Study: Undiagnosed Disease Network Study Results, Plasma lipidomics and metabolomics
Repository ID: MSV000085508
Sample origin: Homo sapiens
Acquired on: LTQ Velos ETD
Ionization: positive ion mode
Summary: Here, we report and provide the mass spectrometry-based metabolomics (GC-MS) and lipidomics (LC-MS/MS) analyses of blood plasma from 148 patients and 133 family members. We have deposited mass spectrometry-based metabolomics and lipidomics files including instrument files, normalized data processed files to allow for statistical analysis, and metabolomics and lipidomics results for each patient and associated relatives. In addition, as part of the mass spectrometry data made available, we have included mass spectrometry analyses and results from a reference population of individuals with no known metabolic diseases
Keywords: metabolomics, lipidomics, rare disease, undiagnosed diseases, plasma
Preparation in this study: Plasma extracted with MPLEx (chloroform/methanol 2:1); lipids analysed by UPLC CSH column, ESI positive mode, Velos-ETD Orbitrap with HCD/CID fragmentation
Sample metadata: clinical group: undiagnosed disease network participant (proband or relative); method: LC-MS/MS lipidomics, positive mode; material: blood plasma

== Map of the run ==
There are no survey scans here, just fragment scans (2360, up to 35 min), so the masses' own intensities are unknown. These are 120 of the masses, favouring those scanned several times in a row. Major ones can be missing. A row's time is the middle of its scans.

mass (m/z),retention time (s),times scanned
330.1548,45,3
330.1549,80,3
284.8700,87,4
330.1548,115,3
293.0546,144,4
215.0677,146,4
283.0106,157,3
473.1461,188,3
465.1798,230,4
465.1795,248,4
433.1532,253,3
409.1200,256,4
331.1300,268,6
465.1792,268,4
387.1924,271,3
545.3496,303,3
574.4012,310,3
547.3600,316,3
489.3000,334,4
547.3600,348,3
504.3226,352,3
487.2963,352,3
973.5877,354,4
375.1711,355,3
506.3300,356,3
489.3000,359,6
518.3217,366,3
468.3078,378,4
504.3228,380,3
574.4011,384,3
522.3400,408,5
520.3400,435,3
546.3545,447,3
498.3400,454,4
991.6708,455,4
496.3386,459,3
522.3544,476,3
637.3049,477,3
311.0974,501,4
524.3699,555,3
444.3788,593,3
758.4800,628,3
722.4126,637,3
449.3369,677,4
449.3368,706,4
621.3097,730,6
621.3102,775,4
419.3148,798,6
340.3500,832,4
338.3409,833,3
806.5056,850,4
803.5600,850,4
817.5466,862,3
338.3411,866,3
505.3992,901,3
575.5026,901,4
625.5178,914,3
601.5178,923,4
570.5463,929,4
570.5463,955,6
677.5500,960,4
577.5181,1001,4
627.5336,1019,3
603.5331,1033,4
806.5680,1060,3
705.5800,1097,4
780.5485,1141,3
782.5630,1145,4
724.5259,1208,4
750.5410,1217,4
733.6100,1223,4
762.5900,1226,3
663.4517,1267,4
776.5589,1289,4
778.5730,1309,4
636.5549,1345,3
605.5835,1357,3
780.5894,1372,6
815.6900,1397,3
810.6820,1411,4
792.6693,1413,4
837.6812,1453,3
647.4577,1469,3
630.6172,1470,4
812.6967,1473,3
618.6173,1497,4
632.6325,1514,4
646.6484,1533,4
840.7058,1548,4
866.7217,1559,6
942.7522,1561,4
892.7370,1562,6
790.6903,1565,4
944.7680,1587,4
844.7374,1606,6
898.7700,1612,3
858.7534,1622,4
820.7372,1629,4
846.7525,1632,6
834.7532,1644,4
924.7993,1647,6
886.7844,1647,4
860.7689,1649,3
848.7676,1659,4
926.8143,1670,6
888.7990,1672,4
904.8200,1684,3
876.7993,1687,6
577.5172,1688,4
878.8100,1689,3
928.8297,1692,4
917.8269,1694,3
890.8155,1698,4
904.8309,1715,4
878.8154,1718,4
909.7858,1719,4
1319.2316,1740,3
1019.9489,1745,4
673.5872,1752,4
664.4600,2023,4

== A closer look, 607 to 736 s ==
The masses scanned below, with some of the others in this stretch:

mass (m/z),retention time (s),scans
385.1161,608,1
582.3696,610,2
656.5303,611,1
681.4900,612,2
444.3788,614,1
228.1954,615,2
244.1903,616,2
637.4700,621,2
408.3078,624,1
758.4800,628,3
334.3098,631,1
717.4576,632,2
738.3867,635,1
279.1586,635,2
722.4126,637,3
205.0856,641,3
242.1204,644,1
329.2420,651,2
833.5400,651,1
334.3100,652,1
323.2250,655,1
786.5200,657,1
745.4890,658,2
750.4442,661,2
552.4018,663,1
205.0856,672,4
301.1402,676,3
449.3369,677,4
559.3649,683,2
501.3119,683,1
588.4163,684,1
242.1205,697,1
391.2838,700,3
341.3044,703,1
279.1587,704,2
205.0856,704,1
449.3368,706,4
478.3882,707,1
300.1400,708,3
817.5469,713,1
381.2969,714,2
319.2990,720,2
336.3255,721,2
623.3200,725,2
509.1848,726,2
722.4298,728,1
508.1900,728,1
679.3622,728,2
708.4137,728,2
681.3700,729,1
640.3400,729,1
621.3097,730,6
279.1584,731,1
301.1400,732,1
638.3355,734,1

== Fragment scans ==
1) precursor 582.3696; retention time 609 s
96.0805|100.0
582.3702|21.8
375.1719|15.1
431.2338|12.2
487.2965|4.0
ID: Fragments with one fitting formula: 96.0805 C6H10N+. Formula candidates: C35H53NO4P+, score 0.24.

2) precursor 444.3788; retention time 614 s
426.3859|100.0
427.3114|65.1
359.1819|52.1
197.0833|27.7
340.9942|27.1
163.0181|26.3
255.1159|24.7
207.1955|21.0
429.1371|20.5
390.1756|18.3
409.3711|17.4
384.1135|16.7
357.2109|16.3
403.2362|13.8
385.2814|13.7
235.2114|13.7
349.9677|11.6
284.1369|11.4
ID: Reads as siloxane background ion. This scan alone may not settle the call.

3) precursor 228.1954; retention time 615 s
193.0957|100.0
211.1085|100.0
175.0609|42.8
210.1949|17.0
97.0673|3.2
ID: Best ion formula, uncertain: C13H26NO2+. Some main peaks are unassigned, so the spectrum may be mixed.

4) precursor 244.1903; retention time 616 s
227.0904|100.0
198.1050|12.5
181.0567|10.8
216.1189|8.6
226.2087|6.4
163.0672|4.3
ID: The ion is C13H26NO3+. This scan alone may not settle the call. Some main peaks are unassigned, so the spectrum may be mixed.

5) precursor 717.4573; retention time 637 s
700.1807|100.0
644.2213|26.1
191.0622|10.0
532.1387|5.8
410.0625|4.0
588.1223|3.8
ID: Best ion formula, uncertain: C42H61N4O6+. This scan alone may not settle the call. Some main peaks are unassigned, so the spectrum may be mixed.

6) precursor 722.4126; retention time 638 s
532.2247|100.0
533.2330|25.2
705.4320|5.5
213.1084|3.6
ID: Best ion formula, uncertain: C42H57N3NaO6+. This scan alone may not settle the call.

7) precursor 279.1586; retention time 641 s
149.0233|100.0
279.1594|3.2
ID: [M+H]+ of C16H22O4; a weak lead is Dibutyl phthalate, CCCCOC(=O)c1ccccc1C(=O)OCCCC or something close to it. Likely class: Benzene and substituted derivatives.
Peak formulas, by exact mass: 149.0233 C8H5O3+; 279.1594 precursor

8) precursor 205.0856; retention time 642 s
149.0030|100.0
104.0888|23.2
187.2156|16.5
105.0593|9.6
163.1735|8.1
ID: Best ion formula, uncertain: C12H13O3+. This scan alone may not settle the call. Some main peaks are unassigned, so the spectrum may be mixed.

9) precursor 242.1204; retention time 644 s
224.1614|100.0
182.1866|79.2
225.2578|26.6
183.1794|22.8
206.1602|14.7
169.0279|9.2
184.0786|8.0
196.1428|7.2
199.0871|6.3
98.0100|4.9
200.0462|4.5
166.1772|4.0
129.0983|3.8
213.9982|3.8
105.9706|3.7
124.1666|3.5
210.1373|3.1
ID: Best ion formula, uncertain: C12H20NO2S+. This scan alone may not settle the call. Some main peaks are unassigned, so the spectrum may be mixed.

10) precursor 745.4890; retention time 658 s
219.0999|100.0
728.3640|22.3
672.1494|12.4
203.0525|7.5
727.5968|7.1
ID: [M+NH4]+ of C44H61N3O6; a weak lead is CC(C)(C)c1cc(O)ccc1Cn1c(=O)n(Cc2cc(C(C)(C)C)c(O)c(C(C)(C)C)c2)c(=O)n(Cc2cc(C(C)(C)C)c(O)c(C(C)(C)C)c2)c1=O or something close to it. Another ion of the same compound would help confirm this.
Peak formulas, by exact mass: 219.0999 C11H13N3O2+•

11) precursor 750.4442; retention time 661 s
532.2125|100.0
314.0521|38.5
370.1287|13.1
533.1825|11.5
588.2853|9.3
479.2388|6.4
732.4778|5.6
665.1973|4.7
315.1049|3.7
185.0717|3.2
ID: Appears at about the same time as scan 10, and the two masses fit one molecule, C44H61N3O6, as [M+NH4]+ there and [M+Na]+ here. That would make the ion C44H61N3NaO6+.

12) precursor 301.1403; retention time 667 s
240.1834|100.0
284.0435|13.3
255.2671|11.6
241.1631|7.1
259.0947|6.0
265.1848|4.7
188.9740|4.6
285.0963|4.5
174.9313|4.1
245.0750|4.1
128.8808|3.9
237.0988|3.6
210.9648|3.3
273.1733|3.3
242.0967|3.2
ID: The ion is C16H22NaO4+. Another ion of the same compound would help confirm this.

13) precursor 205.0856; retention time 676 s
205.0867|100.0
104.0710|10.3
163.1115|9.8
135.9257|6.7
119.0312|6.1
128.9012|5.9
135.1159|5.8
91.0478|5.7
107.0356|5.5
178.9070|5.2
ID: Best ion formula, uncertain: C12H13O3+. This scan alone may not settle the call.

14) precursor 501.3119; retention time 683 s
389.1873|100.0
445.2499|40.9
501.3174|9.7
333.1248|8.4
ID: Ion C30H46O4P+, likely [M+H]+ of C30H45O4P; structure open.
Ranked candidates for C30H45O4P [M+H]+: CC1c2cc(C(C)(C)C)cc(C(C)(C)C)c2OP(=O)(O)Oc2c1cc(C(C)(C)C)cc2C(C)(C)C 0.22; Cc1c(C(C)(C)C)cc(C(C)(C)C)c2c1-c1c(C)c(C(C)(C)C)cc(C(C)(C)C)c1OP(=O)(O)O2 0.06; CC(C)(C)c1cc2c(c(C(C)(C)C)c1)OP(=O)(O)Oc1c(cc(C(C)(C)C)cc1C(C)(C)C)CC2 0.04; something else 0.68
Peak formulas, by exact mass: 333.1248 C18H22O4P+; 389.1873 C22H30O4P+; 445.2499 C26H38O4P+ (loss of C4H8); 501.3174 precursor

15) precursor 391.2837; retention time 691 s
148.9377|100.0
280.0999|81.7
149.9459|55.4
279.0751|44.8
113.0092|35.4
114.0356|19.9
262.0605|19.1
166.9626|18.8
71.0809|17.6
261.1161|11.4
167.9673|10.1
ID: Best ion formula, uncertain: C24H39O4+. This scan alone may not settle the call. Some main peaks are unassigned, so the spectrum may be mixed.

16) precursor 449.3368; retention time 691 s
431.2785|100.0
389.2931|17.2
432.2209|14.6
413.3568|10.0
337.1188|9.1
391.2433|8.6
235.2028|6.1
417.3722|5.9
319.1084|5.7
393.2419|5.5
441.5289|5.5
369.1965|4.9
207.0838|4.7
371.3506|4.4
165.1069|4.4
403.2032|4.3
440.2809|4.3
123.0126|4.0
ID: Best ion formula, uncertain: C26H45N2O4+. This scan alone may not settle the call. Some main peaks are unassigned, so the spectrum may be mixed.

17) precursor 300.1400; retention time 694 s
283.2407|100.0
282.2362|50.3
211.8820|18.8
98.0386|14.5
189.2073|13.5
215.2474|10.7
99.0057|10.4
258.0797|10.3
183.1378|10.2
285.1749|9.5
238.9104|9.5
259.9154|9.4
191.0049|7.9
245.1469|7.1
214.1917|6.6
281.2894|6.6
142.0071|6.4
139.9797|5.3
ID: Best ion formula, uncertain: C10H18N7O4+. This scan alone may not settle the call.

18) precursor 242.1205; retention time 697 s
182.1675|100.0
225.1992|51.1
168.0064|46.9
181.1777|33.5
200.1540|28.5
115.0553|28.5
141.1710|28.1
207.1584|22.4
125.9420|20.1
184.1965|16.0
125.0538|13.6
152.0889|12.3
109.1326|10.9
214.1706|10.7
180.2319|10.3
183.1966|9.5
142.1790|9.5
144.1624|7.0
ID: Best ion formula, uncertain: C12H20NO2S+. This scan alone may not settle the call. Some main peaks are unassigned, so the spectrum may be mixed.

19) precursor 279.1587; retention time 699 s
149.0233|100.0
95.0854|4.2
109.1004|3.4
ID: [M+H]+ of C16H22O4; a weak lead is Dibutyl phthalate, CCCCOC(=O)c1ccccc1C(=O)OCCCC or something close to it.
Peak formulas, by exact mass: 95.0854 C7H11+; 149.0233 C8H5O3+

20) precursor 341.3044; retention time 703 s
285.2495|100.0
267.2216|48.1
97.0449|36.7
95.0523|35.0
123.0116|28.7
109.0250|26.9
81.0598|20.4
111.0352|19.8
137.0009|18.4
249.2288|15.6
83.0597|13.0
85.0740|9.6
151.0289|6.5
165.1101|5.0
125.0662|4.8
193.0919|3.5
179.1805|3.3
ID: Best ion formula, uncertain: C21H41O3+. This scan alone may not settle the call. Some main peaks are unassigned, so the spectrum may be mixed.

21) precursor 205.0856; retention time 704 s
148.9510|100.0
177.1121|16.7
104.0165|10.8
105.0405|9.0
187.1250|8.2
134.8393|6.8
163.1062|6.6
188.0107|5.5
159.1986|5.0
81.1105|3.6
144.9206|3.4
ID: Best ion formula, uncertain: C12H13O3+. This scan alone may not settle the call. Some main peaks are unassigned, so the spectrum may be mixed.

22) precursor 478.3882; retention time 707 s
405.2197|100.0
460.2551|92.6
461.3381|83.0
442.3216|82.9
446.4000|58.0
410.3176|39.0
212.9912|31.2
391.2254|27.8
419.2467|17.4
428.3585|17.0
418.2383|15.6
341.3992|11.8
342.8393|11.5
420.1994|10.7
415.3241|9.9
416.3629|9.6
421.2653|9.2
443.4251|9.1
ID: Best ion formula, uncertain: C29H52NO4+. Some main peaks are unassigned, so the spectrum may be mixed.

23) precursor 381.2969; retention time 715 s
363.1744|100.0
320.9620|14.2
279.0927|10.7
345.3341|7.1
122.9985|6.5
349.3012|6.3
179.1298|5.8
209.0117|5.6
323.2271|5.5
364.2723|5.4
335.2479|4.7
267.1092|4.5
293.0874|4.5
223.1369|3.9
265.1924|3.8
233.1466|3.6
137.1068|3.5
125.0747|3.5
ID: Best ion formula, uncertain: C21H42NaO4+. Another ion of the same compound would help confirm this. Some main peaks are unassigned, so the spectrum may be mixed.

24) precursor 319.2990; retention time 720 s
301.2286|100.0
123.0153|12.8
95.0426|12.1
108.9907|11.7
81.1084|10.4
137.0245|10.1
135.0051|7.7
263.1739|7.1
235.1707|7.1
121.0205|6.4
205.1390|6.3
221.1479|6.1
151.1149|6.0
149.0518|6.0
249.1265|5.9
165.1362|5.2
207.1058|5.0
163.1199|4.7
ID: The ion is C22H39O+. This scan alone may not settle the call. Some main peaks are unassigned, so the spectrum may be mixed.

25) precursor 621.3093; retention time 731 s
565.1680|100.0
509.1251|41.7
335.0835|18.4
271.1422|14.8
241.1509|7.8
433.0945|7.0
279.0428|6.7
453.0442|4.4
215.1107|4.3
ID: The ion is C33H51O7P2+. This scan alone may not settle the call. Some main peaks are unassigned, so the spectrum may be mixed.

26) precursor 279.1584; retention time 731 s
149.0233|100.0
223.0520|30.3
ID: [M+H]+ of C16H22O4; a weak lead is Dibutyl phthalate, CCCCOC(=O)c1ccccc1C(=O)OCCCC or something close to it. Likely class: Benzene and substituted derivatives.
Peak formulas, by exact mass: 149.0233 C8H5O3+

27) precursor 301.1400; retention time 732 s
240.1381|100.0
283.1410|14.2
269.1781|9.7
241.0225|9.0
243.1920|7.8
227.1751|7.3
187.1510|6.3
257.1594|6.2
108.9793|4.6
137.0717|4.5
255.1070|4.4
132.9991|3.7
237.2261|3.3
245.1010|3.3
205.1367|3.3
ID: The ion is C16H22NaO4+. This scan alone may not settle the call.

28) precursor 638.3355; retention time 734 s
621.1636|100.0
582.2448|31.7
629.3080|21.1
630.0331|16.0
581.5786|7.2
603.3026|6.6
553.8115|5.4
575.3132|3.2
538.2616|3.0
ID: The ion is C33H54NO7P2+. Another ion of the same compound would help confirm this. Some main peaks are unassigned, so the spectrum may be mixed.

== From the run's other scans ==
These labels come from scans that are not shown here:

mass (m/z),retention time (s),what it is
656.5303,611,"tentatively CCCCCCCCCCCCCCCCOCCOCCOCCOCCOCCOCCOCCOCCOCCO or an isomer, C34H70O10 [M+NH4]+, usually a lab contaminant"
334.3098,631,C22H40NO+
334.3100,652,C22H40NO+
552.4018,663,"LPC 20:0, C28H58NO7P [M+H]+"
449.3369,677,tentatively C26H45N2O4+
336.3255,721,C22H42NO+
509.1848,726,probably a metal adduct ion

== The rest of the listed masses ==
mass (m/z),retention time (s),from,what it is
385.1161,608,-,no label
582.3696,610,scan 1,no label
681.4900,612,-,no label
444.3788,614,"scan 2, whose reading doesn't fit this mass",no label
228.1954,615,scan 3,tentatively C13H26NO2+ (the spectrum may be mixed)
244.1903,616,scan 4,probably C13H26NO3+ (the spectrum may be mixed)
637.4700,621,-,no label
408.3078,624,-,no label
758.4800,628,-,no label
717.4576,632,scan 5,tentatively C42H61N4O6+ (the spectrum may be mixed)
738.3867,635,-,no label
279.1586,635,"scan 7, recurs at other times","tentatively Dibutyl phthalate or an isomer, C16H22O4 [M+H]+, usually a lab contaminant (perhaps background, or a peak's tail)"
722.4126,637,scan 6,tentatively C42H57N3NaO6+
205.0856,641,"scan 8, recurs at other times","tentatively C12H13O3+ (the spectrum may be mixed) (perhaps background, or a peak's tail)"
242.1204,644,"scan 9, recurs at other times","tentatively C12H20NO2S+ (the spectrum may be mixed) (perhaps background, or a peak's tail)"
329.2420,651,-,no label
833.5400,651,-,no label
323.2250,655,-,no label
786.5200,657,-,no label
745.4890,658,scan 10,"tentatively CC(C)(C)c1cc(O)ccc1Cn1c(=O)n(Cc2cc(C(C)(C)C)c(O)c(C(C)(C)C)c2)c(=O)n(Cc2cc(C(C)(C)C)c(O)c(C(C)(C)C)c2)c1=O or an isomer, C44H61N3O6 [M+NH4]+, usually a lab contaminant"
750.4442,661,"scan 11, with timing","probably [M+Na]+ of the molecule that gives 745.4890 (C44H61N3O6), usually a lab contaminant"
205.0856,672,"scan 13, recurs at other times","tentatively C12H13O3+ (perhaps background, or a peak's tail)"
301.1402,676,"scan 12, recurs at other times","probably C16H22NaO4+ (perhaps background, or a peak's tail)"
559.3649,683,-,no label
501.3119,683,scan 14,probably C30H45O4P [M+H]+
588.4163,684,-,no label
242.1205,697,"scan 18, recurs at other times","tentatively C12H20NO2S+ (the spectrum may be mixed) (perhaps background, or a peak's tail)"
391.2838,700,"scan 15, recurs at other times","tentatively C24H39O4+ (the spectrum may be mixed) (perhaps background, or a peak's tail)"
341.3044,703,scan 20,tentatively C21H41O3+ (the spectrum may be mixed)
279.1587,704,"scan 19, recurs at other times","tentatively Dibutyl phthalate or an isomer, C16H22O4 [M+H]+, usually a lab contaminant (perhaps background, or a peak's tail)"
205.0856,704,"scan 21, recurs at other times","tentatively C12H13O3+ (the spectrum may be mixed) (perhaps background, or a peak's tail)"
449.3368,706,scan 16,tentatively C26H45N2O4+ (the spectrum may be mixed)
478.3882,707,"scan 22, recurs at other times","tentatively C29H52NO4+ (the spectrum may be mixed) (perhaps background, or a peak's tail)"
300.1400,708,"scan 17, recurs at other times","tentatively C10H18N7O4+ (perhaps background, or a peak's tail)"
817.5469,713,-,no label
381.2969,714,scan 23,tentatively C21H42NaO4+ (the spectrum may be mixed)
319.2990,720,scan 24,probably C22H39O+ (the spectrum may be mixed)
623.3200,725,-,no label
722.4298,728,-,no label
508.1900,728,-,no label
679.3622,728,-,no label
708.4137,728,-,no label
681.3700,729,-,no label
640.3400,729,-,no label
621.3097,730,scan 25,probably C33H51O7P2+ (the spectrum may be mixed)
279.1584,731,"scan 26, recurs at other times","tentatively Dibutyl phthalate or an isomer, C16H22O4 [M+H]+, usually a lab contaminant (perhaps background, or a peak's tail)"
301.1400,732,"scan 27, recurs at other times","probably C16H22NaO4+ (perhaps background, or a peak's tail)"
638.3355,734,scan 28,probably C33H54NO7P2+ (the spectrum may be mixed)

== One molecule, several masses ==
- At 658 s, 2 masses probably come from one molecule, tentatively CC(C)(C)c1cc(O)ccc1Cn1c(=O)n(Cc2cc(C(C)(C)C)c(O)c(C(C)(C)C)c2)c(=O)n(Cc2cc(C(C)(C)C)c(O)c(C(C)(C)C)c2)c1=O or an isomer (C44H61N3O6), usually a lab contaminant: 745.4890 [M+NH4]+ and 750.4442 [M+Na]+.